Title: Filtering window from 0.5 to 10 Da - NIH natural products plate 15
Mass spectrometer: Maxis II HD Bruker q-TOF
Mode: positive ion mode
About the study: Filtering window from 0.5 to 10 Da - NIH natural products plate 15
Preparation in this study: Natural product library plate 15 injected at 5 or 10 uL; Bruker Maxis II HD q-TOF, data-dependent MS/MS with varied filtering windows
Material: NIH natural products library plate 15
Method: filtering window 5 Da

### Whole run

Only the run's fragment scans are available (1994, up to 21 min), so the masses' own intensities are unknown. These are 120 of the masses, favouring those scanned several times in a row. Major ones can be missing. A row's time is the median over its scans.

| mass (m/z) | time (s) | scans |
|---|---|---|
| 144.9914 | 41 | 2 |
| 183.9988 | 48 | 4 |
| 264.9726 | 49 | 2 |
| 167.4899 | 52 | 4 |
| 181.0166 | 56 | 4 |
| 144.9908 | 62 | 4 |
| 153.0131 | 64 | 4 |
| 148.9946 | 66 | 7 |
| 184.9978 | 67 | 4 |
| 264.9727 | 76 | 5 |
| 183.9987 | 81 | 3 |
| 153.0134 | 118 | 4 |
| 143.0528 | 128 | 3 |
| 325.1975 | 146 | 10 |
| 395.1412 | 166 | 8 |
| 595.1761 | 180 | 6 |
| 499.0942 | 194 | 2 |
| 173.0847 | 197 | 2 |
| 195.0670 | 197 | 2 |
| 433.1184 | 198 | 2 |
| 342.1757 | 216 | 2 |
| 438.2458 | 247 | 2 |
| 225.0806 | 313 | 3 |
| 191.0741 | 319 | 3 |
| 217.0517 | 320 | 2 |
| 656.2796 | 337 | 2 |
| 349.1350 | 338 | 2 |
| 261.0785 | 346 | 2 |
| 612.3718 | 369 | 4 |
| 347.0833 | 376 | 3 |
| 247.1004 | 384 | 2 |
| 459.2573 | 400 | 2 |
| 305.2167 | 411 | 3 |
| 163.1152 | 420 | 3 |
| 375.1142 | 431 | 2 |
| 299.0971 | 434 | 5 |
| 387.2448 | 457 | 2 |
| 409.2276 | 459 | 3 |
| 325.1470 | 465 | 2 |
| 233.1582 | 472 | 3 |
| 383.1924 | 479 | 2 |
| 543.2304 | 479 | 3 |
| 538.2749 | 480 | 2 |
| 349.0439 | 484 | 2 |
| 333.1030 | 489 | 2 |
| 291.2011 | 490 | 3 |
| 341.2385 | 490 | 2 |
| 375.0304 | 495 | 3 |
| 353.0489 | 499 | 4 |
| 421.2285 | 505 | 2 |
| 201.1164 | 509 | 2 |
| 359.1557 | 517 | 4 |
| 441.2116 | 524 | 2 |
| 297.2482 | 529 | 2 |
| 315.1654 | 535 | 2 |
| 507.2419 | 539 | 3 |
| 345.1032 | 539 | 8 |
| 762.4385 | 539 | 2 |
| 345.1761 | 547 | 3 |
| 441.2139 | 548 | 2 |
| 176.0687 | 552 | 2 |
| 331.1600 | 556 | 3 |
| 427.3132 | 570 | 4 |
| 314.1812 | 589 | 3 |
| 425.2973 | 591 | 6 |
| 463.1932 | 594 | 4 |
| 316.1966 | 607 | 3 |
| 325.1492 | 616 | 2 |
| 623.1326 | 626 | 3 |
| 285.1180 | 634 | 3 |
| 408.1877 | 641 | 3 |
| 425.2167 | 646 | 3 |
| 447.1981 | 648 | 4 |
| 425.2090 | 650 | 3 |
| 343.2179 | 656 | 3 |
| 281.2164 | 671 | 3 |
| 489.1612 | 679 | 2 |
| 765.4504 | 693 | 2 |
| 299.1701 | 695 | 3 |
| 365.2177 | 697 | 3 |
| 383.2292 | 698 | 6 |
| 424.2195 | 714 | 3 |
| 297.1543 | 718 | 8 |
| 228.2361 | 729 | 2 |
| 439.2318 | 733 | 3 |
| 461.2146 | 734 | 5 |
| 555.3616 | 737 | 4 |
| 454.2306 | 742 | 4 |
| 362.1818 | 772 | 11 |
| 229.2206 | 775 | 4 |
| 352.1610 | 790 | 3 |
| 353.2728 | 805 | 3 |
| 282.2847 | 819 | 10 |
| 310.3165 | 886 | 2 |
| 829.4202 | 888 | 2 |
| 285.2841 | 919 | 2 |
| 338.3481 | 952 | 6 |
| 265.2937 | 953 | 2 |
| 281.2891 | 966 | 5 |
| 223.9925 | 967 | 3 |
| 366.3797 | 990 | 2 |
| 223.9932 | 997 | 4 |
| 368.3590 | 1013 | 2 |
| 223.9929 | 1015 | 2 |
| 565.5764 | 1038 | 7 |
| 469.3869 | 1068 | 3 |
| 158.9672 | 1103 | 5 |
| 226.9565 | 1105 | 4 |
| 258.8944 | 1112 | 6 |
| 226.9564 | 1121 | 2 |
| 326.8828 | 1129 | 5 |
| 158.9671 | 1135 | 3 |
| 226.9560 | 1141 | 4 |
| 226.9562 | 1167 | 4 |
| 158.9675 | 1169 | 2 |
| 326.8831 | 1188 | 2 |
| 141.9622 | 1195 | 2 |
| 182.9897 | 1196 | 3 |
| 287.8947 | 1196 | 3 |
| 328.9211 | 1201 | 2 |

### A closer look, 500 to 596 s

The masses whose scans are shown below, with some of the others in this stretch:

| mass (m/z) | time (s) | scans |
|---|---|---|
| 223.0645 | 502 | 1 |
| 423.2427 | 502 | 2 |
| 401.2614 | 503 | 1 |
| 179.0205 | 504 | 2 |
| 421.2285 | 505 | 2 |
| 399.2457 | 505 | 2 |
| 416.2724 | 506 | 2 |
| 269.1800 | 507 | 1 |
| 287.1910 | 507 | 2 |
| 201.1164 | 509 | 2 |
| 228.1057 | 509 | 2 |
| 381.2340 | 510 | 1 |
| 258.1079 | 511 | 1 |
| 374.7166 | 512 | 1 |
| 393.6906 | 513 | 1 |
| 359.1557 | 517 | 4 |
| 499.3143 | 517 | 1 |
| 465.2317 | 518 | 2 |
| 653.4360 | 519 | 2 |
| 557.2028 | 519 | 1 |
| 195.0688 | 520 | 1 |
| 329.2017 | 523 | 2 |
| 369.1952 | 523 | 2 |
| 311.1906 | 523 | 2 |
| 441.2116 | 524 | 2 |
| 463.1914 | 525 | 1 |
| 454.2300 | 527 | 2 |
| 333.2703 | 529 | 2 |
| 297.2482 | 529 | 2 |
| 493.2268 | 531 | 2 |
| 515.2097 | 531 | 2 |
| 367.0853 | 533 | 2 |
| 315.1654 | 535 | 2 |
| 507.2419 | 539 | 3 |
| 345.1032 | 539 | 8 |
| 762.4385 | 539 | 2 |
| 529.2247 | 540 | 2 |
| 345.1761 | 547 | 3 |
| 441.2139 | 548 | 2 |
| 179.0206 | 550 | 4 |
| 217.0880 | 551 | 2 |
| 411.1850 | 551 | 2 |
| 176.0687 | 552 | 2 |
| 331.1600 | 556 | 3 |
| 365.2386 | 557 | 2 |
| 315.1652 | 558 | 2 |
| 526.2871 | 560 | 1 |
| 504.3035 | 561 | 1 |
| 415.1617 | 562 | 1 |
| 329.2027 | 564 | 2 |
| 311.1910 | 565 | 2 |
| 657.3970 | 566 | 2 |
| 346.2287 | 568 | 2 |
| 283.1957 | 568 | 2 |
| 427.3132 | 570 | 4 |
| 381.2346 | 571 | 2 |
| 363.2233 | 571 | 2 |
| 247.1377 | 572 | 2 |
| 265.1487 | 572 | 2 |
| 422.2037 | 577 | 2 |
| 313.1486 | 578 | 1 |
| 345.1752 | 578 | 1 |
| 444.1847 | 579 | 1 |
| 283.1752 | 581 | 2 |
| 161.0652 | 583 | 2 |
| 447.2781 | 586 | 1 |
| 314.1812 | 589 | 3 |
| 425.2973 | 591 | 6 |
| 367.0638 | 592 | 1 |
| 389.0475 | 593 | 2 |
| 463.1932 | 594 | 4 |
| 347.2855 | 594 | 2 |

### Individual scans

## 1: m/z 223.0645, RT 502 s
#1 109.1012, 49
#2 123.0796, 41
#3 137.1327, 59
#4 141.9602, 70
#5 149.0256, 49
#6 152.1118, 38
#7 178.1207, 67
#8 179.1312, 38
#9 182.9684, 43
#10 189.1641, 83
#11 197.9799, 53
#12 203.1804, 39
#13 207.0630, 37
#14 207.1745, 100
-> No annotation.

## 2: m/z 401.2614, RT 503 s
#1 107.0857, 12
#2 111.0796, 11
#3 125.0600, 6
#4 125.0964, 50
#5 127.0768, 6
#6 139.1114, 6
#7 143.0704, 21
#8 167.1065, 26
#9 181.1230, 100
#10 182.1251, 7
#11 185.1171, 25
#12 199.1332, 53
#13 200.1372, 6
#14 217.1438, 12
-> Fragments with one fitting formula: 127.0768 C7H11O2+, 107.0857 C8H11+.

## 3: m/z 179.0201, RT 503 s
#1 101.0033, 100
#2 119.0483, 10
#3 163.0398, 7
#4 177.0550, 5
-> Ion formula C4H12NaO2S2+; adduct and structure open. Estimated probability 0.93.
Annotated peaks:
- 101.0033: C2H6NaOS+ loss of C2H6OS

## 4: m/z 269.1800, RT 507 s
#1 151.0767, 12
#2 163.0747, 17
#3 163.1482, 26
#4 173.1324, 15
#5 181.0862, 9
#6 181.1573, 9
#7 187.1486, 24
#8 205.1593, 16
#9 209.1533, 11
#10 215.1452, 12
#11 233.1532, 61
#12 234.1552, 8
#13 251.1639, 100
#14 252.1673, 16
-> Fragments with one fitting formula: 163.1482 C12H19+.

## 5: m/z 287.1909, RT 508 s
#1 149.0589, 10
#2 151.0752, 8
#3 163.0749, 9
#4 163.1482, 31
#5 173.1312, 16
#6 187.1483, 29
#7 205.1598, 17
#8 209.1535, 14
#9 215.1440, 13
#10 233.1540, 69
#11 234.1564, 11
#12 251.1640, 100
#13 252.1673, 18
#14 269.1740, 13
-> Fragments with one fitting formula: 163.1482 C12H19+.

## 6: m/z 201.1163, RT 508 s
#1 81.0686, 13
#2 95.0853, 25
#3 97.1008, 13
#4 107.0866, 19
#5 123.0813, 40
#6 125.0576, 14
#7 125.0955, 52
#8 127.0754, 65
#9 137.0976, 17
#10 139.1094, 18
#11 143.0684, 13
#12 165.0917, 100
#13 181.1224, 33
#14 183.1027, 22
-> Fragments with one fitting formula: 107.0866 C8H11+, 97.1008 C7H13+.

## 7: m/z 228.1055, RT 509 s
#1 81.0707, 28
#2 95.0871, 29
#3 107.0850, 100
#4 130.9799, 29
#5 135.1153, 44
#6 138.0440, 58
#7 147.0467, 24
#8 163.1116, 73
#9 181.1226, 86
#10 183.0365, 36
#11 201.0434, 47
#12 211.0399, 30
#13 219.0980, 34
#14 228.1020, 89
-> Fragments with one fitting formula: 81.0707 C6H9+. Tentative formulas, best first: C11H18NO2S+, score 0.34.

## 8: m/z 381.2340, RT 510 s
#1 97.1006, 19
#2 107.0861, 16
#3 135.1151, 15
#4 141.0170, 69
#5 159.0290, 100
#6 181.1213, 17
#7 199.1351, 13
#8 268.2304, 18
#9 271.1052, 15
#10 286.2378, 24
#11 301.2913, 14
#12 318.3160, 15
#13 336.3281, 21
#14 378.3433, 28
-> Fragments with one fitting formula: 107.0861 C8H11+, 97.1006 C7H13+.

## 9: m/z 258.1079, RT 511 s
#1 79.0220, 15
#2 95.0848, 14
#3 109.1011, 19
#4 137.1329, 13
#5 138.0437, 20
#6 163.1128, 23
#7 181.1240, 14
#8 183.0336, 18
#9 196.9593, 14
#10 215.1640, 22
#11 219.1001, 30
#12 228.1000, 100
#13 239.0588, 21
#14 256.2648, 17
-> Fragments with one fitting formula: 109.1011 C8H13+.

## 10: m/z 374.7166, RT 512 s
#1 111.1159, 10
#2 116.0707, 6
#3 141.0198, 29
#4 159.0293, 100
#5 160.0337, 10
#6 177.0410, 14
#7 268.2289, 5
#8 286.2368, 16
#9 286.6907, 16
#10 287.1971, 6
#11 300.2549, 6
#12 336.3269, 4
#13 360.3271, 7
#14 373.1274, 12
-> Fragments with one fitting formula: 116.0707 C5H10NO2+, 111.1159 C8H15+.

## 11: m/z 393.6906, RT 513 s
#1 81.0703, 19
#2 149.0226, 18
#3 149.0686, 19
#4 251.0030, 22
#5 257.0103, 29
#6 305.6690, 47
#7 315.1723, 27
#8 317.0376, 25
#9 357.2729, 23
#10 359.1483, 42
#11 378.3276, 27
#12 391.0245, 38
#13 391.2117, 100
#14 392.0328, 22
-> Fragments with one fitting formula: 81.0703 C6H9+.

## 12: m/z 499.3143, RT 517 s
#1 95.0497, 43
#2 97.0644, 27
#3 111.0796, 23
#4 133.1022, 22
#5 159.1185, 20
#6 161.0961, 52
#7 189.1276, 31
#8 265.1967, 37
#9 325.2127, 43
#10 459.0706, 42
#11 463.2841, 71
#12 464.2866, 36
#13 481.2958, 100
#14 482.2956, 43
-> Fragments with one fitting formula: 159.1185 C12H15+, 133.1022 C10H13+.

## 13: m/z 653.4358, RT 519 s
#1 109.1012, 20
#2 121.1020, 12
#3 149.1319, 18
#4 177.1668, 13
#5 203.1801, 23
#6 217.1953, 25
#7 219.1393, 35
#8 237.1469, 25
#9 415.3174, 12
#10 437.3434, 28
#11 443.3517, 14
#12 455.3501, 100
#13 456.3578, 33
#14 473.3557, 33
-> Fragments with one fitting formula: 121.1020 C9H13+, 109.1012 C8H13+.

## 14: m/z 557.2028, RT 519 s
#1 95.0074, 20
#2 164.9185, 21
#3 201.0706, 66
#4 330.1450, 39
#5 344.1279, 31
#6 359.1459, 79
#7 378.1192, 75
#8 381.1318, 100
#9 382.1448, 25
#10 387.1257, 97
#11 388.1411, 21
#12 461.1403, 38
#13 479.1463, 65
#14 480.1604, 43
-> No confident match or formula.

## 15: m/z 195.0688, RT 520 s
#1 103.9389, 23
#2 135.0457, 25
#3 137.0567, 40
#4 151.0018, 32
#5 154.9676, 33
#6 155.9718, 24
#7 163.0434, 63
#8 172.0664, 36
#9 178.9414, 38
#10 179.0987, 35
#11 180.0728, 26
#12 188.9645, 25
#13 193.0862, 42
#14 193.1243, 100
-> Neutral losses: C2H4O2 to 135.0457.

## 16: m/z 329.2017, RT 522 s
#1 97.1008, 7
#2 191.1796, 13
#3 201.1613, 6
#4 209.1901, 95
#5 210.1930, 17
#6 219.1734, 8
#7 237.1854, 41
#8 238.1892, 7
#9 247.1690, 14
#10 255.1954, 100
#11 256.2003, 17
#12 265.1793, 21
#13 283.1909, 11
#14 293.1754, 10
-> Fragments with one fitting formula: 97.1008 C7H13+.

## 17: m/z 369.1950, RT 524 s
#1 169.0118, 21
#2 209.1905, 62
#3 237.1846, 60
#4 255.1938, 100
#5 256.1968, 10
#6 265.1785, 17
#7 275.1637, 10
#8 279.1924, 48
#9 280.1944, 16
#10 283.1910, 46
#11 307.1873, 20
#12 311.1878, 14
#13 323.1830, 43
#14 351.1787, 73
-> Neutral losses: C3H2O3 to 283.1910.

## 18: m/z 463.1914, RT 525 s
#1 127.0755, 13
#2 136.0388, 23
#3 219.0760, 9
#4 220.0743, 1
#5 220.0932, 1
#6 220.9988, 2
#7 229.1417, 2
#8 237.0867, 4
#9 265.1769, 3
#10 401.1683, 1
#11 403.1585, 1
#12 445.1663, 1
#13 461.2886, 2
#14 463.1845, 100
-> Tentative formulas, best first: C23H31N2O6S+, score 0.09.

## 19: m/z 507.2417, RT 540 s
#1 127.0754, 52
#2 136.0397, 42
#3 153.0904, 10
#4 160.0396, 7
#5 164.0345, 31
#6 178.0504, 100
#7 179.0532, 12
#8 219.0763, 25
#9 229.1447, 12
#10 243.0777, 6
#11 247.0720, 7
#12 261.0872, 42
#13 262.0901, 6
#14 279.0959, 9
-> Ion C25H35N2O9+, likely [M+H]+ of C25H34N2O9; structure open. Estimated probability 0.99.
Chance of each structure for C25H34N2O9 [M+H]+:
- CCC(C)C(=O)OC1C(C)OC(=O)C(NC(=O)c2cccc(NC(C)=O)c2O)C(C)OC(=O)C1CC (in silico) 0.11
- CCC1C(=O)OC(C)C(NC(=O)c2cccc(NC(C)=O)c2O)C(=O)OC(C)C1OC(=O)CC(C)C (in silico) 0.09
- none of these 0.80
Annotated peaks:
- 127.0754: C7H11O2+
- 136.0397: C7H6NO2+
- 153.0904: C9H13O2+
- 160.0396: C9H6NO2+
- 164.0345: C8H6NO3+
- 178.0504: C9H8NO3+
- 219.0763: C11H11N2O3+
- 229.1447: C12H21O4+
- 243.0777: C13H11N2O3+
- 247.0720: C12H11N2O4+
- 261.0872: C13H13N2O4+

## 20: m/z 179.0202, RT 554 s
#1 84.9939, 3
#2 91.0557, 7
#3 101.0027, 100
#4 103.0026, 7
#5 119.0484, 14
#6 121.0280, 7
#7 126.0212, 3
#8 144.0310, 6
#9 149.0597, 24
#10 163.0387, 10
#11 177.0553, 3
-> Fragments with one fitting formula: 103.0026 C3H3O4+.

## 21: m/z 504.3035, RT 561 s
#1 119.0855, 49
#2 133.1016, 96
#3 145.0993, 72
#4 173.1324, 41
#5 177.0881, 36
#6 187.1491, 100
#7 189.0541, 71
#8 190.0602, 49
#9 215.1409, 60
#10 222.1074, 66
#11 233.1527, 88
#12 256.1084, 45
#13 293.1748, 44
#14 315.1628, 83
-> Fragments with one fitting formula: 133.1016 C10H13+, 119.0855 C9H11+.

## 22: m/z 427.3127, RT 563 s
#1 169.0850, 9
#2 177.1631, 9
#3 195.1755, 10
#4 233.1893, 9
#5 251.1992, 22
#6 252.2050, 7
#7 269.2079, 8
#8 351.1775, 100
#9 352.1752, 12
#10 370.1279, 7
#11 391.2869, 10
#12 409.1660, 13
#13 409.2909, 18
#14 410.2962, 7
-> Not annotated.

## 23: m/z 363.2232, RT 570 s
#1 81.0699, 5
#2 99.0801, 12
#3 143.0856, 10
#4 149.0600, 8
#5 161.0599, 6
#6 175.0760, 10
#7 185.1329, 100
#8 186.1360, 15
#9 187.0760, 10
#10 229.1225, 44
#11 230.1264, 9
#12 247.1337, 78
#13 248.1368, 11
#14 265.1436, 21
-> Fragments with one fitting formula: 143.0856 C11H11+, 81.0699 C6H9+.

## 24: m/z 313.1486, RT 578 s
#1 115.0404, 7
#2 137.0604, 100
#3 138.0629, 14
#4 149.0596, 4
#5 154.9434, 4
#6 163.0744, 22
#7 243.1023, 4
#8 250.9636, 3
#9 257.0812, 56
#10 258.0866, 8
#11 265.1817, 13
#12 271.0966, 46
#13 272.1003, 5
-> Best ion formula, uncertain: C19H21O4+. Estimated probability 0.79.
Annotated peaks:
- 115.0404: C5H7O3+
- 137.0604: C8H9O2+
- 163.0744: C10H11O2+
- 257.0812: C15H13O4+ loss of C4H8
- 271.0966: C16H15O4+ loss of C3H6

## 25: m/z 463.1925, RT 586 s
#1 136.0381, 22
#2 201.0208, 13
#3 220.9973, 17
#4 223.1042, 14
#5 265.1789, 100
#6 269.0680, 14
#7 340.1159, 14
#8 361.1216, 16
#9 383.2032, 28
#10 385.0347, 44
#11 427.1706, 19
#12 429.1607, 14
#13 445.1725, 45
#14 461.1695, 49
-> Best ion formula, uncertain: C23H33ClNaO6+. This ion alone may not settle the call.

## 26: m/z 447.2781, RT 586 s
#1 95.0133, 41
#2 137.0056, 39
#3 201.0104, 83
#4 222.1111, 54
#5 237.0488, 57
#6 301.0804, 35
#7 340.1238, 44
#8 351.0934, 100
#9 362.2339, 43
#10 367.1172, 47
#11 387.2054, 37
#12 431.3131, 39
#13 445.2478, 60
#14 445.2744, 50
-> Best ion formula, uncertain: C24H40NaO6+. This ion alone may not settle the call.

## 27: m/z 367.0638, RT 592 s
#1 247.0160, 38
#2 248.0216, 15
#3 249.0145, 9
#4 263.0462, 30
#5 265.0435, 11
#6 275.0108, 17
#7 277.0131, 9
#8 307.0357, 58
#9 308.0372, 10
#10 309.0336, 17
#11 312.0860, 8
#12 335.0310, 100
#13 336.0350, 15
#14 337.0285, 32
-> Ion C17H16ClO7+, likely [M+H]+ of C17H15ClO7; structure open. Estimated probability 0.90.
Annotated peaks:
- 247.0160: C13H8ClO3+
- 263.0462: C14H12ClO3+
- 275.0108: C14H8ClO4+ loss of C3H8O3
- 277.0131: C10H10ClO7+ loss of C7H6
- 307.0357: C15H12ClO5+ loss of C2H4O2
- 335.0310: C16H12ClO6+ loss of CH4O

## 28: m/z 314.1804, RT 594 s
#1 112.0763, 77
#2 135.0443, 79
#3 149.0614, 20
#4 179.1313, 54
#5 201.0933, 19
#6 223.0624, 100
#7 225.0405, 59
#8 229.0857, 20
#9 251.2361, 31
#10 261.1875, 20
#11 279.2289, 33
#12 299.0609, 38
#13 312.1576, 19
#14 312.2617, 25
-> No annotation.

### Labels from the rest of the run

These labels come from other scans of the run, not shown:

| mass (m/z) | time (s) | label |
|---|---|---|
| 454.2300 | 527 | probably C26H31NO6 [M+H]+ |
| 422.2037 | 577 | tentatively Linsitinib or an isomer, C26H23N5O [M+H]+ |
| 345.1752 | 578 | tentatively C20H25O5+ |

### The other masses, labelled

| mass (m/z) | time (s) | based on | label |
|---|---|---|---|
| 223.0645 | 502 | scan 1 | unassigned |
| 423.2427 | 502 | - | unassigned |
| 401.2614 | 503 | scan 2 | unassigned |
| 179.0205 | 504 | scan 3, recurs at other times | C4H12NaO2S2+ (perhaps background, or a peak's tail) |
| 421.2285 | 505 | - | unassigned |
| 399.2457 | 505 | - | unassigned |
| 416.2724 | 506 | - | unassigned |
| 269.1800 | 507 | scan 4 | unassigned |
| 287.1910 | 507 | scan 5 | unassigned |
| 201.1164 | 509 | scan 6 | unassigned |
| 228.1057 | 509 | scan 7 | unassigned |
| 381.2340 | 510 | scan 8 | unassigned |
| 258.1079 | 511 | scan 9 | unassigned |
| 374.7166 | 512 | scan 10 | unassigned |
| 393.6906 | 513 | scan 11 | unassigned |
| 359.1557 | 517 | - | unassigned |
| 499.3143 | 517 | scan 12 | unassigned |
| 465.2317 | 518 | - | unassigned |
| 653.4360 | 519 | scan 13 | unassigned |
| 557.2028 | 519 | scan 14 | unassigned |
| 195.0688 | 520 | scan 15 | unassigned |
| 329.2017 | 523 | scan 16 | unassigned |
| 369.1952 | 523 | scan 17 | unassigned |
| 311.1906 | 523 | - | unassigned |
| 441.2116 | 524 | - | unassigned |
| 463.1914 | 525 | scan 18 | unassigned |
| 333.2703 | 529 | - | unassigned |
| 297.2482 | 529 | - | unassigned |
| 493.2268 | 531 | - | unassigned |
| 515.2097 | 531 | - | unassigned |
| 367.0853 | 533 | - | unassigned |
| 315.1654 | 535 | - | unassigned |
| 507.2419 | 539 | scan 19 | probably C25H34N2O9 [M+H]+ |
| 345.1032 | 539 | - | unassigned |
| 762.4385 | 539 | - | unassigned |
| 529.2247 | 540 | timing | probably [M+Na]+ of the molecule that gives 507.2419 (C25H34N2O9) |
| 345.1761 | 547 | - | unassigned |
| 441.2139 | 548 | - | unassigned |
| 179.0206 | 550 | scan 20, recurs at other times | unassigned (perhaps background, or a peak's tail) |
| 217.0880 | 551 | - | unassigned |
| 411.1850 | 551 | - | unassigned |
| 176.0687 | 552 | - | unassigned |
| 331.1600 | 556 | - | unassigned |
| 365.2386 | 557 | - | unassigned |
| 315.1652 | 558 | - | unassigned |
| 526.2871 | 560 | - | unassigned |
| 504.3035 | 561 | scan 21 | unassigned |
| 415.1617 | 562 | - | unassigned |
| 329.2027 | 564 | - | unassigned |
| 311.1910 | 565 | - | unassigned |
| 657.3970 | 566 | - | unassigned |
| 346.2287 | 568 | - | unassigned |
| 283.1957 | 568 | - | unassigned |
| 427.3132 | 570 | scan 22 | unassigned |
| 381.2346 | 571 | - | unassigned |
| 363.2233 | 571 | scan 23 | unassigned |
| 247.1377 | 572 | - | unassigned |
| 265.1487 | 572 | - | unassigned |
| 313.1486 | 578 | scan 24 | tentatively C19H21O4+ |
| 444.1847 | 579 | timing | probably [M+Na]+ of the molecule that gives 422.2037 (tentatively Linsitinib or an isomer) |
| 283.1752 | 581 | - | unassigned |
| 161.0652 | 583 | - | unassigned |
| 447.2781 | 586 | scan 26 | tentatively C24H40NaO6+ |
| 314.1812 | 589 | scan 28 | unassigned |
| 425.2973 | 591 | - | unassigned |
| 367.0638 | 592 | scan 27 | probably C17H15ClO7 [M+H]+ |
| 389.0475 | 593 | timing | probably [M+Na]+ of the molecule that gives 367.0638 (C17H15ClO7) |
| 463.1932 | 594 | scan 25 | tentatively C23H33ClNaO6+ |
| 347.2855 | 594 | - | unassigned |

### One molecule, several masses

- At 539 s, 2 masses probably come from one molecule, C25H34N2O9: 507.2419 [M+H]+ and 529.2247 [M+Na]+.
- At 577 s, 2 masses probably come from one molecule, tentatively Linsitinib or an isomer (C26H23N5O): 422.2037 [M+H]+ and 444.1847 [M+Na]+.
- At 592 s, 2 masses probably come from one molecule, C17H15ClO7: 367.0638 [M+H]+ and 389.0475 [M+Na]+.